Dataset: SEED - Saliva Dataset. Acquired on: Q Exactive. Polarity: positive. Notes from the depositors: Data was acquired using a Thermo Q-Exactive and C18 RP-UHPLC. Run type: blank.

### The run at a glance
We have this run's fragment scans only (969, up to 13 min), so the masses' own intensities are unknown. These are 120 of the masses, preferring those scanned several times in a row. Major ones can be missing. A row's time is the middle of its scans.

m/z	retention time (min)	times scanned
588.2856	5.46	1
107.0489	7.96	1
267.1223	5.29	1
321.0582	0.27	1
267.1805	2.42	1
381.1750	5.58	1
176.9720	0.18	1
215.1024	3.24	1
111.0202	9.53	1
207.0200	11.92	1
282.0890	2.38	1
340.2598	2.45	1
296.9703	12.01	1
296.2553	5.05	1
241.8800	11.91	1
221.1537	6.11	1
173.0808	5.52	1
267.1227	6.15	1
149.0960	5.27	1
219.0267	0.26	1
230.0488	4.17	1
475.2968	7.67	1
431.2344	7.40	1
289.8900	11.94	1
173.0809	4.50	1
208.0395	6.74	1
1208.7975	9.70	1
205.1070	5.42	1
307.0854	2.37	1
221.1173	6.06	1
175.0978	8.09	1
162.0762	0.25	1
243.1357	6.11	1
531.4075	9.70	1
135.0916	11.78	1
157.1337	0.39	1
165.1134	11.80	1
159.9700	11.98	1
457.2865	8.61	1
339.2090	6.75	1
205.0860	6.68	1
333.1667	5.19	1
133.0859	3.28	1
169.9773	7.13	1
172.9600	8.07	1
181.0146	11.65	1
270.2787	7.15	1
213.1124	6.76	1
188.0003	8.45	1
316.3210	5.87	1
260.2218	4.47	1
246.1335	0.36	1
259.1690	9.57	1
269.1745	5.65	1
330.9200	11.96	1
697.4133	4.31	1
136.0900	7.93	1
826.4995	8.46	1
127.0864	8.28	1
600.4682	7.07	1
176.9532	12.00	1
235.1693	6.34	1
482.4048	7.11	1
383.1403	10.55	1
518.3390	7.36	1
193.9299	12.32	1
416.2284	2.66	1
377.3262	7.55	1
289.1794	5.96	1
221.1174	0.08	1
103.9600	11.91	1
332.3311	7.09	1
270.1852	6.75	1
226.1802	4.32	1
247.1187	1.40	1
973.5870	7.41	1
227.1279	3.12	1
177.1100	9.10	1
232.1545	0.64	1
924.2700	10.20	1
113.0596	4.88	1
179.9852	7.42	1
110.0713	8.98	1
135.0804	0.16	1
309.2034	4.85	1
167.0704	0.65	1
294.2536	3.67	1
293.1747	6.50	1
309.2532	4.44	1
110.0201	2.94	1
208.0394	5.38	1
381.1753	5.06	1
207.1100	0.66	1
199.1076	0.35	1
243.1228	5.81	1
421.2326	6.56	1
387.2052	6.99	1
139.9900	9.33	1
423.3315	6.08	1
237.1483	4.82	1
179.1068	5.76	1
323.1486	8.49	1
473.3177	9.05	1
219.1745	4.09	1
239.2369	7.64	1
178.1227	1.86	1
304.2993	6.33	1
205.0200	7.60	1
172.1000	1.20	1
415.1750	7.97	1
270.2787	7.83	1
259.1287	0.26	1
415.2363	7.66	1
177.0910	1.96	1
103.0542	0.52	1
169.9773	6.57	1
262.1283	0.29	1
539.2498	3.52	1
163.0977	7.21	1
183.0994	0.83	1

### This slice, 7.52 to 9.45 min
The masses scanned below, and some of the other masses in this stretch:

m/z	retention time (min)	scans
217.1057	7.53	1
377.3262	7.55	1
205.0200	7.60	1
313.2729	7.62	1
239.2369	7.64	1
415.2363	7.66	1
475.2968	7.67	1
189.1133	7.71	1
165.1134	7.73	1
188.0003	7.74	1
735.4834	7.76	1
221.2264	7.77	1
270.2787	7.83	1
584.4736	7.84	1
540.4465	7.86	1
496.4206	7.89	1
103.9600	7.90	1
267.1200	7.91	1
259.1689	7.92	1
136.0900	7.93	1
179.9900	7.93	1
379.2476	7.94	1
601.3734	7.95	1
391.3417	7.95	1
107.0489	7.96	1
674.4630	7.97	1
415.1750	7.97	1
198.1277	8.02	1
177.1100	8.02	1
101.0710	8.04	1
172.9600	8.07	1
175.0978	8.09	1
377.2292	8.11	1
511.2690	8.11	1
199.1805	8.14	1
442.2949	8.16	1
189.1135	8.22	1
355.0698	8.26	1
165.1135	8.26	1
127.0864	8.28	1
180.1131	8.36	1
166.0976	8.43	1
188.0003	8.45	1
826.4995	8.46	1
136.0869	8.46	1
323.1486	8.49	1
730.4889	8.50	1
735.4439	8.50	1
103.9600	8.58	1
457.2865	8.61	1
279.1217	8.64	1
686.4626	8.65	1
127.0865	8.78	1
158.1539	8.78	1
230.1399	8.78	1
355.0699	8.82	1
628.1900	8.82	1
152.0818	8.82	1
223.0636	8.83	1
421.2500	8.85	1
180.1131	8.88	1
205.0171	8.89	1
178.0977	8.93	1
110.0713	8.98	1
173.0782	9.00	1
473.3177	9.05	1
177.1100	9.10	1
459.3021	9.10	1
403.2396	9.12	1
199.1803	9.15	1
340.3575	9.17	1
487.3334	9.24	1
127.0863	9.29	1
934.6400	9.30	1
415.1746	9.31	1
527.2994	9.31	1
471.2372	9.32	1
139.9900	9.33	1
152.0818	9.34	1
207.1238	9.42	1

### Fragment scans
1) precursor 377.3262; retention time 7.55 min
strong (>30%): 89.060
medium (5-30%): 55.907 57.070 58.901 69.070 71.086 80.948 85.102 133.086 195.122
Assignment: [M+H]+ of C21H44O5; a weak lead is 2-[2-[2-(2-tridecoxyethoxy)ethoxy]ethoxy]ethanol, CCCCCCCCCCCCCOCCOCCOCCOCCO or something close to it. (p = 0.57). Likely class: Organooxygen compounds.
Assigned peaks:
m/z 57.070 C4H9+
m/z 69.070 C5H9+
m/z 71.086 C5H11+
m/z 85.102 C6H13+
m/z 195.122 C8H19O5+

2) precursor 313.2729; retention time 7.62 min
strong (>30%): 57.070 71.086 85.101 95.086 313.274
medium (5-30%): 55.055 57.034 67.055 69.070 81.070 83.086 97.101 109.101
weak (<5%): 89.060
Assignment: Composition C19H37O3+; not identified further. (p = 1.00). Likely class: Glycerolipids.
Assigned peaks:
m/z 55.055 C4H7+
m/z 57.034 C3H5O+
m/z 57.070 C4H9+
m/z 67.055 C5H7+
m/z 69.070 C5H9+
m/z 71.086 C5H11+
m/z 81.070 C6H9+
m/z 83.086 C6H11+
m/z 85.101 C6H13+
m/z 95.086 C7H11+
m/z 97.101 C7H13+
m/z 109.101 C8H13+
m/z 313.274 C19H37O3+ precursor

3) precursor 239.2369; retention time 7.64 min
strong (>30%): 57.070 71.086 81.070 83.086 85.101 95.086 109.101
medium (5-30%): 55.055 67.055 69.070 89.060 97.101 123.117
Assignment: Composition C16H31O+; not identified further. (p = 1.00). Likely class: Fatty Acyls.
Assigned peaks:
m/z 55.055 C4H7+
m/z 57.070 C4H9+
m/z 67.055 C5H7+
m/z 69.070 C5H9+
m/z 71.086 C5H11+
m/z 81.070 C6H9+
m/z 83.086 C6H11+
m/z 85.101 C6H13+
m/z 95.086 C7H11+
m/z 97.101 C7H13+
m/z 109.101 C8H13+
m/z 123.117 C9H15+

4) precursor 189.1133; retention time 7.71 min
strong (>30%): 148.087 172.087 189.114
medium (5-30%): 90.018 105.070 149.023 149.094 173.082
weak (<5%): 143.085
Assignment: Composition C10H13N4+; not identified further. (p = 1.00).
Assigned peaks:
m/z 105.070 C8H9+
m/z 148.087 C8H10N3+
m/z 149.094 C8H11N3+•
m/z 172.087 C10H10N3+
m/z 173.082 C9H9N4+
m/z 189.114 C10H13N4+ precursor

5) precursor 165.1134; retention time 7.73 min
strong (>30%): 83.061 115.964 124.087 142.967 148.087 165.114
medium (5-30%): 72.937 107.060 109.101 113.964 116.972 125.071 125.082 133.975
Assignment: Composition C8H13N4+; not identified further. (p = 1.00).
Assigned peaks:
m/z 83.061 C4H7N2+
m/z 107.060 C6H7N2+
m/z 124.087 C6H10N3+
m/z 125.082 C5H9N4+
m/z 148.087 C8H10N3+
m/z 165.114 C8H13N4+ precursor

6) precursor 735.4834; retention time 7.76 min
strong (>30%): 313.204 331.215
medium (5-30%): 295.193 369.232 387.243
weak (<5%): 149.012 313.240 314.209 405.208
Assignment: Tentative formulas, best first: C37H73N2O8P2+, score 0.10. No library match.

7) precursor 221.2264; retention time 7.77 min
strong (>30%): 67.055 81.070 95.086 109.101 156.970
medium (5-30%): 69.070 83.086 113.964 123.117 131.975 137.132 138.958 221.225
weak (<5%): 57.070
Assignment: Composition C16H29+; not identified further. (p = 1.00).
Assigned peaks:
m/z 57.070 C4H9+
m/z 67.055 C5H7+
m/z 69.070 C5H9+
m/z 81.070 C6H9+
m/z 83.086 C6H11+
m/z 95.086 C7H11+
m/z 109.101 C8H13+
m/z 123.117 C9H15+
m/z 137.132 C10H17+
m/z 221.225 C16H29+ precursor

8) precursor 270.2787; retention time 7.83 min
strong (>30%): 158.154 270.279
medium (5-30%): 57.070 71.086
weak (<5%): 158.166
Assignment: C17H36NO+; most likely C17H35NO as [M+H]+. No structure assigned. (p = 0.97).
Assigned peaks:
m/z 57.070 C4H9+
m/z 71.086 C5H11+
m/z 158.154 C9H20NO+
m/z 270.279 C17H36NO+ precursor
Possible structures for C17H35NO [M+H]+ (probability):
N,N-bis(2-ethylhexyl)formamide, CCCCC(CC)CN(C=O)CC(CC)CCCC: 0.28
N,N-dioctylformamide, CCCCCCCCN(C=O)CCCCCCCC: 0.06
N-octylnonanamide, CCCCCCCCNC(=O)CCCCCCCC: 0.04
something else: 0.62

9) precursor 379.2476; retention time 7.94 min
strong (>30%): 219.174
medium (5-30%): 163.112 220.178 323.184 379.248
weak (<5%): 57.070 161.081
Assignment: Best ion formula, uncertain: C22H35O5+. (p = 0.81).
Assigned peaks:
m/z 161.081 C7H13O4+
m/z 163.112 C11H15O+
m/z 219.174 C15H23O+
m/z 323.184 C18H27O5+
m/z 379.248 C22H35O5+ precursor

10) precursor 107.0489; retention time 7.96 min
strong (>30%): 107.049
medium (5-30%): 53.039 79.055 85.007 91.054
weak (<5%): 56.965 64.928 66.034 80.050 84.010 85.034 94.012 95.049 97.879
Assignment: Best ion formula, uncertain: C7H7O+. This spectrum alone may not be enough to confirm it.

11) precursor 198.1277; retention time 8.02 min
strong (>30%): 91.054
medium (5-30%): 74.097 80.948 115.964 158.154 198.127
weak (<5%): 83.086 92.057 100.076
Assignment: Composition C14H16N+; not identified further. (p = 1.00). Likely class: Benzene and substituted derivatives.
Assigned peaks:
m/z 91.054 C7H7+
m/z 198.127 C14H16N+ precursor

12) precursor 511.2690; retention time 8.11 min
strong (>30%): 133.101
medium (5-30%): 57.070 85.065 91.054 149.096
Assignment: Best ion formula, uncertain: C30H39O7+. (p = 0.65).
Assigned peaks:
m/z 57.070 C4H9+
m/z 85.065 C5H9O+
m/z 91.054 C7H7+
m/z 133.101 C10H13+
m/z 149.096 C10H13O+

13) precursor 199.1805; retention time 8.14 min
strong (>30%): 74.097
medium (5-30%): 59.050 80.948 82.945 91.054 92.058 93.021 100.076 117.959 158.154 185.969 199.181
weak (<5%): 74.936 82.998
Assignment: C11H23N2O+; most likely C11H22N2O as [M+H]+. No structure assigned. (p = 0.90). Likely class: Organic carbonic acids and derivatives.
Assigned peaks:
m/z 59.050 C3H7O+
m/z 74.097 C4H12N+
m/z 91.054 C7H7+
m/z 100.076 C5H10NO+
m/z 158.154 C9H20NO+
m/z 199.181 C11H23N2O+ precursor
Possible structures for C11H22N2O [M+H]+ (probability):
3-cyclohexyl-1,1-diethylurea, CCN(CC)C(=O)NC1CCCCC1: 0.38
something else: 0.62

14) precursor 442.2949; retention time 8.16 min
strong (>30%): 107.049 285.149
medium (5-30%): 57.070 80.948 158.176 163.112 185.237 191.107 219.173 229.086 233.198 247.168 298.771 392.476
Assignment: C27H40NO4+; most likely C27H36O4 as [M+NH4]+. No structure assigned. (p = 0.94).
Assigned peaks:
m/z 57.070 C4H9+
m/z 107.049 C7H7O+
m/z 163.112 C11H15O+
m/z 191.107 C12H15O2+
m/z 229.086 C14H13O3+
m/z 285.149 C18H21O3+

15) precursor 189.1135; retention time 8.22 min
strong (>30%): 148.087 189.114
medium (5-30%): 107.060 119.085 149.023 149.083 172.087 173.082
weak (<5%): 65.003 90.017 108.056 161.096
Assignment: Composition C10H13N4+; not identified further. (p = 0.92).
Assigned peaks:
m/z 107.060 C6H7N2+
m/z 108.056 C5H6N3+
m/z 148.087 C8H10N3+
m/z 149.083 C7H9N4+
m/z 161.096 C9H11N3+•
m/z 172.087 C10H10N3+
m/z 173.082 C9H9N4+
m/z 189.114 C10H13N4+ precursor

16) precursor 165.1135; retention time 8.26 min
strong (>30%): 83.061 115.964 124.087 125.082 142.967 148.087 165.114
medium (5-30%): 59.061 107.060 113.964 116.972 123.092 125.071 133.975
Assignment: Composition C8H13N4+; not identified further. (p = 1.00).
Assigned peaks:
m/z 59.061 C2H7N2+
m/z 83.061 C4H7N2+
m/z 107.060 C6H7N2+
m/z 123.092 C7H11N2+
m/z 124.087 C6H10N3+
m/z 125.082 C5H9N4+
m/z 148.087 C8H10N3+
m/z 165.114 C8H13N4+ precursor

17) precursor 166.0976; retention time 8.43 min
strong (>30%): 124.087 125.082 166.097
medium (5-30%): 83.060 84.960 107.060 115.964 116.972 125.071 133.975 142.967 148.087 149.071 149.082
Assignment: C8H12N3O+; most likely C8H11N3O as [M+H]+. No structure assigned. (p = 0.97).
Assigned peaks:
m/z 83.060 C4H7N2+
m/z 107.060 C6H7N2+
m/z 124.087 C6H10N3+
m/z 125.071 C6H9N2O+
m/z 148.087 C8H10N3+
m/z 149.071 C8H9N2O+
m/z 166.097 C8H12N3O+ precursor

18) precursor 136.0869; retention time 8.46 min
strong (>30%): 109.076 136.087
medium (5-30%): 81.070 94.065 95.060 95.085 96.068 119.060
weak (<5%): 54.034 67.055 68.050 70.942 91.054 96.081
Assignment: Composition C7H10N3+; not identified further. (p = 1.00).
Assigned peaks:
m/z 54.034 C3H4N+
m/z 67.055 C5H7+
m/z 68.050 C4H6N+
m/z 81.070 C6H9+
m/z 94.065 C6H8N+
m/z 95.060 C5H7N2+
m/z 96.081 C6H10N+
m/z 109.076 C6H9N2+
m/z 119.060 C7H7N2+
m/z 136.087 C7H10N3+ precursor

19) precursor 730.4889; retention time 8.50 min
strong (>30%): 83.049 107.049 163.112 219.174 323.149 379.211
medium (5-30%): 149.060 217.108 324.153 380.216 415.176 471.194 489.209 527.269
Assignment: C42H68NO9+; most likely C42H64O9 as [M+NH4]+. No structure assigned. (p = 0.90). Likely class: Benzene and substituted derivatives.
Assigned peaks:
m/z 83.049 C5H7O+
m/z 107.049 C7H7O+
m/z 149.060 C9H9O2+
m/z 163.112 C11H15O+
m/z 217.108 C10H17O5+
m/z 219.174 C15H23O+
m/z 323.149 C17H23O6+
m/z 379.211 C21H31O6+
m/z 415.176 C23H27O7+
Possible structures for C42H64O9 [M+NH4]+ (probability):
CCC(=O)OCC(CO)(COC(=O)CCc1cc(C(C)(C)C)c(O)c(C(C)(C)C)c1)COC(=O)CCc1cc(C(C)(C)C)c(O)c(C(C)(C)C)c1 (in silico): 0.12
CC(C)(C)c1cc(CCC(=O)OCC(CO)(COCC2CO2)COC(=O)CCc2cc(C(C)(C)C)c(O)c(C(C)(C)C)c2)cc(C(C)(C)C)c1O (in silico): 0.08
something else: 0.80

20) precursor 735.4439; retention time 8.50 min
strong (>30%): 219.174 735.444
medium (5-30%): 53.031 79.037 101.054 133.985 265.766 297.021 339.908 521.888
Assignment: Appears at about the same time as scan 19, and the two masses fit one molecule, C42H64O9, as [M+NH4]+ there and [M+Na]+ here. So this ion is probably C42H64NaO9+.
Assigned peaks:
m/z 219.174 C15H23O+
m/z 297.021 C10H10NaO9+
m/z 735.444 C42H64NaO9+ precursor

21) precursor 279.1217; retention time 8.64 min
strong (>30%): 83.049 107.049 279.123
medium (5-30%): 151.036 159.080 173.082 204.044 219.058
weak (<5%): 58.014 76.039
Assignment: Composition C15H19O5+; not identified further. (p = 0.95).
Assigned peaks:
m/z 83.049 C5H7O+
m/z 107.049 C7H7O+
m/z 159.080 C11H11O+
m/z 173.082 C8H13O4+
m/z 279.123 C15H19O5+ precursor

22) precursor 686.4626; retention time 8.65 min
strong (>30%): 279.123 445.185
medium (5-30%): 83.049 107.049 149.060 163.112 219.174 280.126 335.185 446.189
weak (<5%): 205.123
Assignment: C40H64NO8+; most likely C40H60O8 as [M+NH4]+. No structure assigned. (p = 0.96). Likely class: Benzene and substituted derivatives.
Assigned peaks:
m/z 83.049 C5H7O+
m/z 107.049 C7H7O+
m/z 149.060 C9H9O2+
m/z 163.112 C11H15O+
m/z 205.123 C13H17O2+
m/z 219.174 C15H23O+
m/z 279.123 C15H19O5+
m/z 335.185 C19H27O5+
m/z 445.185 C24H29O8+
Possible structures for C40H60O8 [M+NH4]+ (probability):
CC(C)(C)c1cc(CCC(=O)OCC2(COC(=O)CCc3cc(C(C)(C)C)c(O)c(C(C)(C)C)c3)COCOC2)cc(C(C)(C)C)c1O (in silico): 0.19
CC(COC=O)(COC(=O)CCc1cc(C(C)(C)C)c(O)c(C(C)(C)C)c1)COC(=O)CCc1cc(C(C)(C)C)c(O)c(C(C)(C)C)c1: 0.05
something else: 0.76

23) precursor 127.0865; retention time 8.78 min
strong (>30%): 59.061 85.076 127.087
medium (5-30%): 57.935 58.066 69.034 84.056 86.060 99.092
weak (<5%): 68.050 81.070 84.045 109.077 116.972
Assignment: Composition C6H11N2O+; not identified further. (p = 1.00).
Assigned peaks:
m/z 58.066 C3H8N+
m/z 59.061 C2H7N2+
m/z 68.050 C4H6N+
m/z 69.034 C4H5O+
m/z 84.045 C4H6NO+
m/z 85.076 C4H9N2+
m/z 86.060 C4H8NO+
m/z 99.092 C5H11N2+
m/z 109.077 C6H9N2+
m/z 127.087 C6H11N2O+ precursor

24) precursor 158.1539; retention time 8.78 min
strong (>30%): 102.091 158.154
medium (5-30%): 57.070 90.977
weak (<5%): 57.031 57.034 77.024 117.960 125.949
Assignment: C9H20NO+; most likely C9H19NO as [M+H]+. No structure assigned. (p = 0.95).
Assigned peaks:
m/z 57.034 C3H5O+
m/z 57.070 C4H9+
m/z 102.091 C5H12NO+
m/z 158.154 C9H20NO+ precursor

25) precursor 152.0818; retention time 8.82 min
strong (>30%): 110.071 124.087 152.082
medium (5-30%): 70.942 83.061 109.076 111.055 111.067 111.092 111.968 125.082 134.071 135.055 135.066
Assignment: Composition C7H10N3O+; not identified further. (p = 1.00).
Assigned peaks:
m/z 83.061 C4H7N2+
m/z 109.076 C6H9N2+
m/z 110.071 C5H8N3+
m/z 111.055 C5H7N2O+
m/z 124.087 C6H10N3+
m/z 134.071 C7H8N3+
m/z 135.055 C7H7N2O+
m/z 152.082 C7H10N3O+ precursor

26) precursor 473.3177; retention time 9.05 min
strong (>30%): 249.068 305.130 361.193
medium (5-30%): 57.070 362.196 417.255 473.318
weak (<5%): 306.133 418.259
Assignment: C29H46O3P+; most likely C29H45O3P as [M+H]+. No structure assigned. (p = 0.94). Likely class: Benzene and substituted derivatives.
Assigned peaks:
m/z 57.070 C4H9+
m/z 249.068 C13H14O3P+
m/z 305.130 C17H22O3P+
m/z 361.193 C21H30O3P+
m/z 417.255 C25H38O3P+
m/z 473.318 C29H46O3P+ precursor
Possible structures for C29H45O3P [M+H]+ (probability):
CC(C)(C)c1ccc(OP(C)(=O)Oc2ccc(C(C)(C)C)cc2C(C)(C)C)c(C(C)(C)C)c1: 0.25
bis(2,4-ditert-butylphenyl) methyl phosphite, COP(Oc1ccc(C(C)(C)C)cc1C(C)(C)C)Oc1ccc(C(C)(C)C)cc1C(C)(C)C: 0.14
Cc1cc(C(C)(C)C)c(OP(O)Oc2ccc(C(C)(C)C)cc2C(C)(C)C)c(C(C)(C)C)c1: 0.11
something else: 0.50

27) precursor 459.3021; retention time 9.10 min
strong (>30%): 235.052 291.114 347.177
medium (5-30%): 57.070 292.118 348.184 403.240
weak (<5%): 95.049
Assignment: C28H44O3P+; most likely C28H43O3P as [M+H]+. No structure assigned. (p = 0.90). Likely class: Benzene and substituted derivatives.
Assigned peaks:
m/z 57.070 C4H9+
m/z 235.052 C12H12O3P+
m/z 291.114 C16H20O3P+
m/z 347.177 C20H28O3P+
m/z 403.240 C24H36O3P+
Possible structures for C28H43O3P [M+H]+ (probability):
bis(2,4-ditert-butylphenyl) hydrogen phosphite, CC(C)(C)c1ccc(OP(O)Oc2ccc(C(C)(C)C)cc2C(C)(C)C)c(C(C)(C)C)c1: 0.49
bis(3,5-ditert-butylphenyl) hydrogen phosphite, CC(C)(C)c1cc(OP(O)Oc2cc(C(C)(C)C)cc(C(C)(C)C)c2)cc(C(C)(C)C)c1: 0.03
bis(3,4-ditert-butylphenyl) hydrogen phosphite, CC(C)(C)c1ccc(OP(O)Oc2ccc(C(C)(C)C)c(C(C)(C)C)c2)cc1C(C)(C)C: 0.03
something else: 0.45

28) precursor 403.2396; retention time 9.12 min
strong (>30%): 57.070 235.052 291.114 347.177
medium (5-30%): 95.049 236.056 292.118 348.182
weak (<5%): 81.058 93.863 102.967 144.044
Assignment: C24H36O3P+; most likely C24H35O3P as [M+H]+. No structure assigned. (p = 0.97).
Assigned peaks:
m/z 57.070 C4H9+
m/z 235.052 C12H12O3P+
m/z 291.114 C16H20O3P+
m/z 347.177 C20H28O3P+
Possible structures for C24H35O3P [M+H]+ (probability):
CC(C)(C)c1ccc(OP(O)Oc2ccc(C(C)(C)C)cc2C(C)(C)C)cc1: 0.12
CC(C)(C)c1ccc(OP(O)Oc2ccccc2C(C)(C)C)c(C(C)(C)C)c1: 0.09
CCCCOP(Oc1ccc(C(C)(C)C)cc1)Oc1ccc(C(C)(C)C)cc1 (in silico): 0.04
something else: 0.75

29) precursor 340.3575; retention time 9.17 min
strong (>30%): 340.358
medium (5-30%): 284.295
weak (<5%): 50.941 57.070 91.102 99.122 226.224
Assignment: Composition C22H46NO+; not identified further. (p = 0.98).
Assigned peaks:
m/z 57.070 C4H9+
m/z 284.295 C18H38NO+
m/z 340.358 C22H46NO+ precursor

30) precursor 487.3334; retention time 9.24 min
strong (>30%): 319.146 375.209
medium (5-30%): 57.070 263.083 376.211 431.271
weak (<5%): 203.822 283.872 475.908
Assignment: C30H48O3P+; most likely C30H47O3P as [M+H]+. No structure assigned. (p = 0.98). Likely class: Benzene and substituted derivatives.
Assigned peaks:
m/z 57.070 C4H9+
m/z 263.083 C14H16O3P+
m/z 319.146 C18H24O3P+
m/z 375.209 C22H32O3P+
m/z 431.271 C26H40O3P+
Possible structures for C30H47O3P [M+H]+ (probability):
CCP(=O)(Oc1ccc(C(C)(C)C)cc1C(C)(C)C)Oc1ccc(C(C)(C)C)cc1C(C)(C)C (in silico): 0.08
bis(2,4-ditert-butyl-6-methylphenyl) hydrogen phosphite, Cc1cc(C(C)(C)C)cc(C(C)(C)C)c1OP(O)Oc1c(C)cc(C(C)(C)C)cc1C(C)(C)C: 0.06
bis(2,4-ditert-butylphenyl) ethyl phosphite, CCOP(Oc1ccc(C(C)(C)C)cc1C(C)(C)C)Oc1ccc(C(C)(C)C)cc1C(C)(C)C: 0.04
bis(2,6-ditert-butyl-4-methylphenyl) hydrogen phosphite, Cc1cc(C(C)(C)C)c(OP(O)Oc2c(C(C)(C)C)cc(C)cc2C(C)(C)C)c(C(C)(C)C)c1: 0.04
something else: 0.78

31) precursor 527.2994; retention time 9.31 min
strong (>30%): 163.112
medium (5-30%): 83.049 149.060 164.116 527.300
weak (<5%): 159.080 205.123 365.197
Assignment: Tentative formulas, best first: C31H43O7+, score 0.81; C23H47N2O9S+, score 0.08. Under C31H43O7+: assigned ions: 163.112 C11H15O+, 149.060 C9H9O2+, 83.049 C5H7O+. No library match.

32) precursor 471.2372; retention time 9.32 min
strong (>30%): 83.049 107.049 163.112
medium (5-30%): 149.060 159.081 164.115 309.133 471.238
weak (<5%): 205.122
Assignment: Tentative formulas, best first: C27H35O7+, score 0.89. Under C27H35O7+: peaks explained: 309.133 C16H21O6+, 163.112 C11H15O+, 159.081 C11H11O+, 149.060 C9H9O2+, 107.049 C7H7O+, 83.049 C5H7O+. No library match.

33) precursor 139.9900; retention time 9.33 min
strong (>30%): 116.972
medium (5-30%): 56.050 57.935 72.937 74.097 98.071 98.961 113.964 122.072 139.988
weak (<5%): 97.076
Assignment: Reads as inorganic or metal-containing ion. (p = 0.80)

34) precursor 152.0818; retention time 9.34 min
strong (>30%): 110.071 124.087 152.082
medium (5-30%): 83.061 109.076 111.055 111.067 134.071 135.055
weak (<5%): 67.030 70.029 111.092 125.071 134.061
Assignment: Composition C7H10N3O+; not identified further. (p = 1.00).
Assigned peaks:
m/z 67.030 C3H3N2+
m/z 70.029 C3H4NO+
m/z 83.061 C4H7N2+
m/z 109.076 C6H9N2+
m/z 110.071 C5H8N3+
m/z 111.055 C5H7N2O+
m/z 124.087 C6H10N3+
m/z 125.071 C6H9N2O+
m/z 134.071 C7H8N3+
m/z 135.055 C7H7N2O+
m/z 152.082 C7H10N3O+ precursor

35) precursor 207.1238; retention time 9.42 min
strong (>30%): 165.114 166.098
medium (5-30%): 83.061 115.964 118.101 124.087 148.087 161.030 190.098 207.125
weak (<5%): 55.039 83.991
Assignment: Composition C10H15N4O+; not identified further. (p = 1.00).
Assigned peaks:
m/z 83.061 C4H7N2+
m/z 124.087 C6H10N3+
m/z 148.087 C8H10N3+
m/z 165.114 C8H13N4+
m/z 166.098 C8H12N3O+
m/z 190.098 C10H12N3O+
m/z 207.125 C10H15N4O+ precursor

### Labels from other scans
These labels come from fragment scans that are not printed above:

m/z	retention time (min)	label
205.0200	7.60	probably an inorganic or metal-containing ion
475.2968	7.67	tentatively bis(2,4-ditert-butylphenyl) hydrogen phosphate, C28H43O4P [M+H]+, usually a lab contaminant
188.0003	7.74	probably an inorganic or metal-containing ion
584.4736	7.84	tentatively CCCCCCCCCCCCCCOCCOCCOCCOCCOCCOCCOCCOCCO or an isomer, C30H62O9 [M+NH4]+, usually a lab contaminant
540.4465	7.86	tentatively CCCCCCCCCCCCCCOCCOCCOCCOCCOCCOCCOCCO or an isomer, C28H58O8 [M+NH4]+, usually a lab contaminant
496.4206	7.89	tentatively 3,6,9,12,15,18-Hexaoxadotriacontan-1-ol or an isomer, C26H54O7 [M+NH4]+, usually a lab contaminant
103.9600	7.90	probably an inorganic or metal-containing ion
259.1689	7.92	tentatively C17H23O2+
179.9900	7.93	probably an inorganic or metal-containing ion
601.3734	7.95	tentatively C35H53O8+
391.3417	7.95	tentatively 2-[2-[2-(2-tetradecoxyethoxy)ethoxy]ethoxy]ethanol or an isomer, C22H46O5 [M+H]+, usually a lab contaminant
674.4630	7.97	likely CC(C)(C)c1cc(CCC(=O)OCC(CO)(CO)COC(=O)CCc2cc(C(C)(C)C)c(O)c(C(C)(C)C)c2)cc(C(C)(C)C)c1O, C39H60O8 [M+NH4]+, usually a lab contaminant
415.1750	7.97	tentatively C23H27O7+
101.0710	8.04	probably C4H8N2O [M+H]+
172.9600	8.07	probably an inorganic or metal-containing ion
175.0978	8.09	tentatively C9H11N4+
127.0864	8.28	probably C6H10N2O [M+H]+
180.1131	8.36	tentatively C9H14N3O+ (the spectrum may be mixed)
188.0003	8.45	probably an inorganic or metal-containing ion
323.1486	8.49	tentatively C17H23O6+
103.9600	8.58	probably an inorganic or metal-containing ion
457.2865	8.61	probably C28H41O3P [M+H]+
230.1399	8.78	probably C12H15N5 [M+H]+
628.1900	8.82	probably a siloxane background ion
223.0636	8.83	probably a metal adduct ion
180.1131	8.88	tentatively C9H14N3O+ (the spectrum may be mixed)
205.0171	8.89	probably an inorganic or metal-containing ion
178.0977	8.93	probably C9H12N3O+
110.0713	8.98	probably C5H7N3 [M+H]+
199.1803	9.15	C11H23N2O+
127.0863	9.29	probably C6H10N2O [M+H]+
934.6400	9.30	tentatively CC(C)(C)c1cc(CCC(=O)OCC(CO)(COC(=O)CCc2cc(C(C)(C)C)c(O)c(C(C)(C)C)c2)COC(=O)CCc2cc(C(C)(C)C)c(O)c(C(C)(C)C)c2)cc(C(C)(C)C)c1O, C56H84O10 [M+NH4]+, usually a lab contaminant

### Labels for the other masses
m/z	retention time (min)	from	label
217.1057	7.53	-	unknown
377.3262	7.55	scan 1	tentatively 2-[2-[2-(2-tridecoxyethoxy)ethoxy]ethoxy]ethanol or an isomer, C21H44O5 [M+H]+, usually a lab contaminant
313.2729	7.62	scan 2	C19H37O3+
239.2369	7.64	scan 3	C16H31O+
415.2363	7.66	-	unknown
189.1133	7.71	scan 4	C10H13N4+
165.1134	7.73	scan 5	C8H13N4+
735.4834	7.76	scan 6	unknown
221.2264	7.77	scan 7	C16H29+
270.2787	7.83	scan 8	probably C17H35NO [M+H]+
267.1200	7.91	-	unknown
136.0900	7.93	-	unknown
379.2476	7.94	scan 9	tentatively C22H35O5+
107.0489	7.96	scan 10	tentatively C7H7O+
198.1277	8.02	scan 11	C14H16N+
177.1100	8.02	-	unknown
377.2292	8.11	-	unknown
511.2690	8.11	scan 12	tentatively C30H39O7+
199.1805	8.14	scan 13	probably C11H22N2O [M+H]+
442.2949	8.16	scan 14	probably C27H36O4 [M+NH4]+
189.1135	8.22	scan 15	C10H13N4+
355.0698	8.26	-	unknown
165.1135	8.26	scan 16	C8H13N4+
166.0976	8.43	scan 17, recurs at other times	probably C8H11N3O [M+H]+ (perhaps background, or a peak's tail)
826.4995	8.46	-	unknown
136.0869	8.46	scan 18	C7H10N3+
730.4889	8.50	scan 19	probably C42H64O9 [M+NH4]+
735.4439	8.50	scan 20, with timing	probably [M+Na]+ of the molecule that gives 730.4889 (C42H64O9)
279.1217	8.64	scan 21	C15H19O5+
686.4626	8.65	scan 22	probably C40H60O8 [M+NH4]+
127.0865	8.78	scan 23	C6H11N2O+
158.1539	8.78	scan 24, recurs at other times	probably C9H19NO [M+H]+ (perhaps background, or a peak's tail)
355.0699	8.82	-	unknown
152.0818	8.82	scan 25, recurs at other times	C7H10N3O+ (perhaps background, or a peak's tail)
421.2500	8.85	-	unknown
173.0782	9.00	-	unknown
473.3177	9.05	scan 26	probably C29H45O3P [M+H]+
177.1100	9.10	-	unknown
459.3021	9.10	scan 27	probably C28H43O3P [M+H]+
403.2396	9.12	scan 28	probably C24H35O3P [M+H]+
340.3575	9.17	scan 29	C22H46NO+
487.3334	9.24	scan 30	probably C30H47O3P [M+H]+
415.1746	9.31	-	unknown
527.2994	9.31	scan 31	unknown
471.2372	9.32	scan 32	unknown
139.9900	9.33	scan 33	probably an inorganic or metal-containing ion
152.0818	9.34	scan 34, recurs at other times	C7H10N3O+ (perhaps background, or a peak's tail)
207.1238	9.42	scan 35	C10H15N4O+

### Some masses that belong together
- At 8.50 min, 2 masses probably come from one molecule, C42H64O9: 730.4889 [M+NH4]+ and 735.4439 [M+Na]+.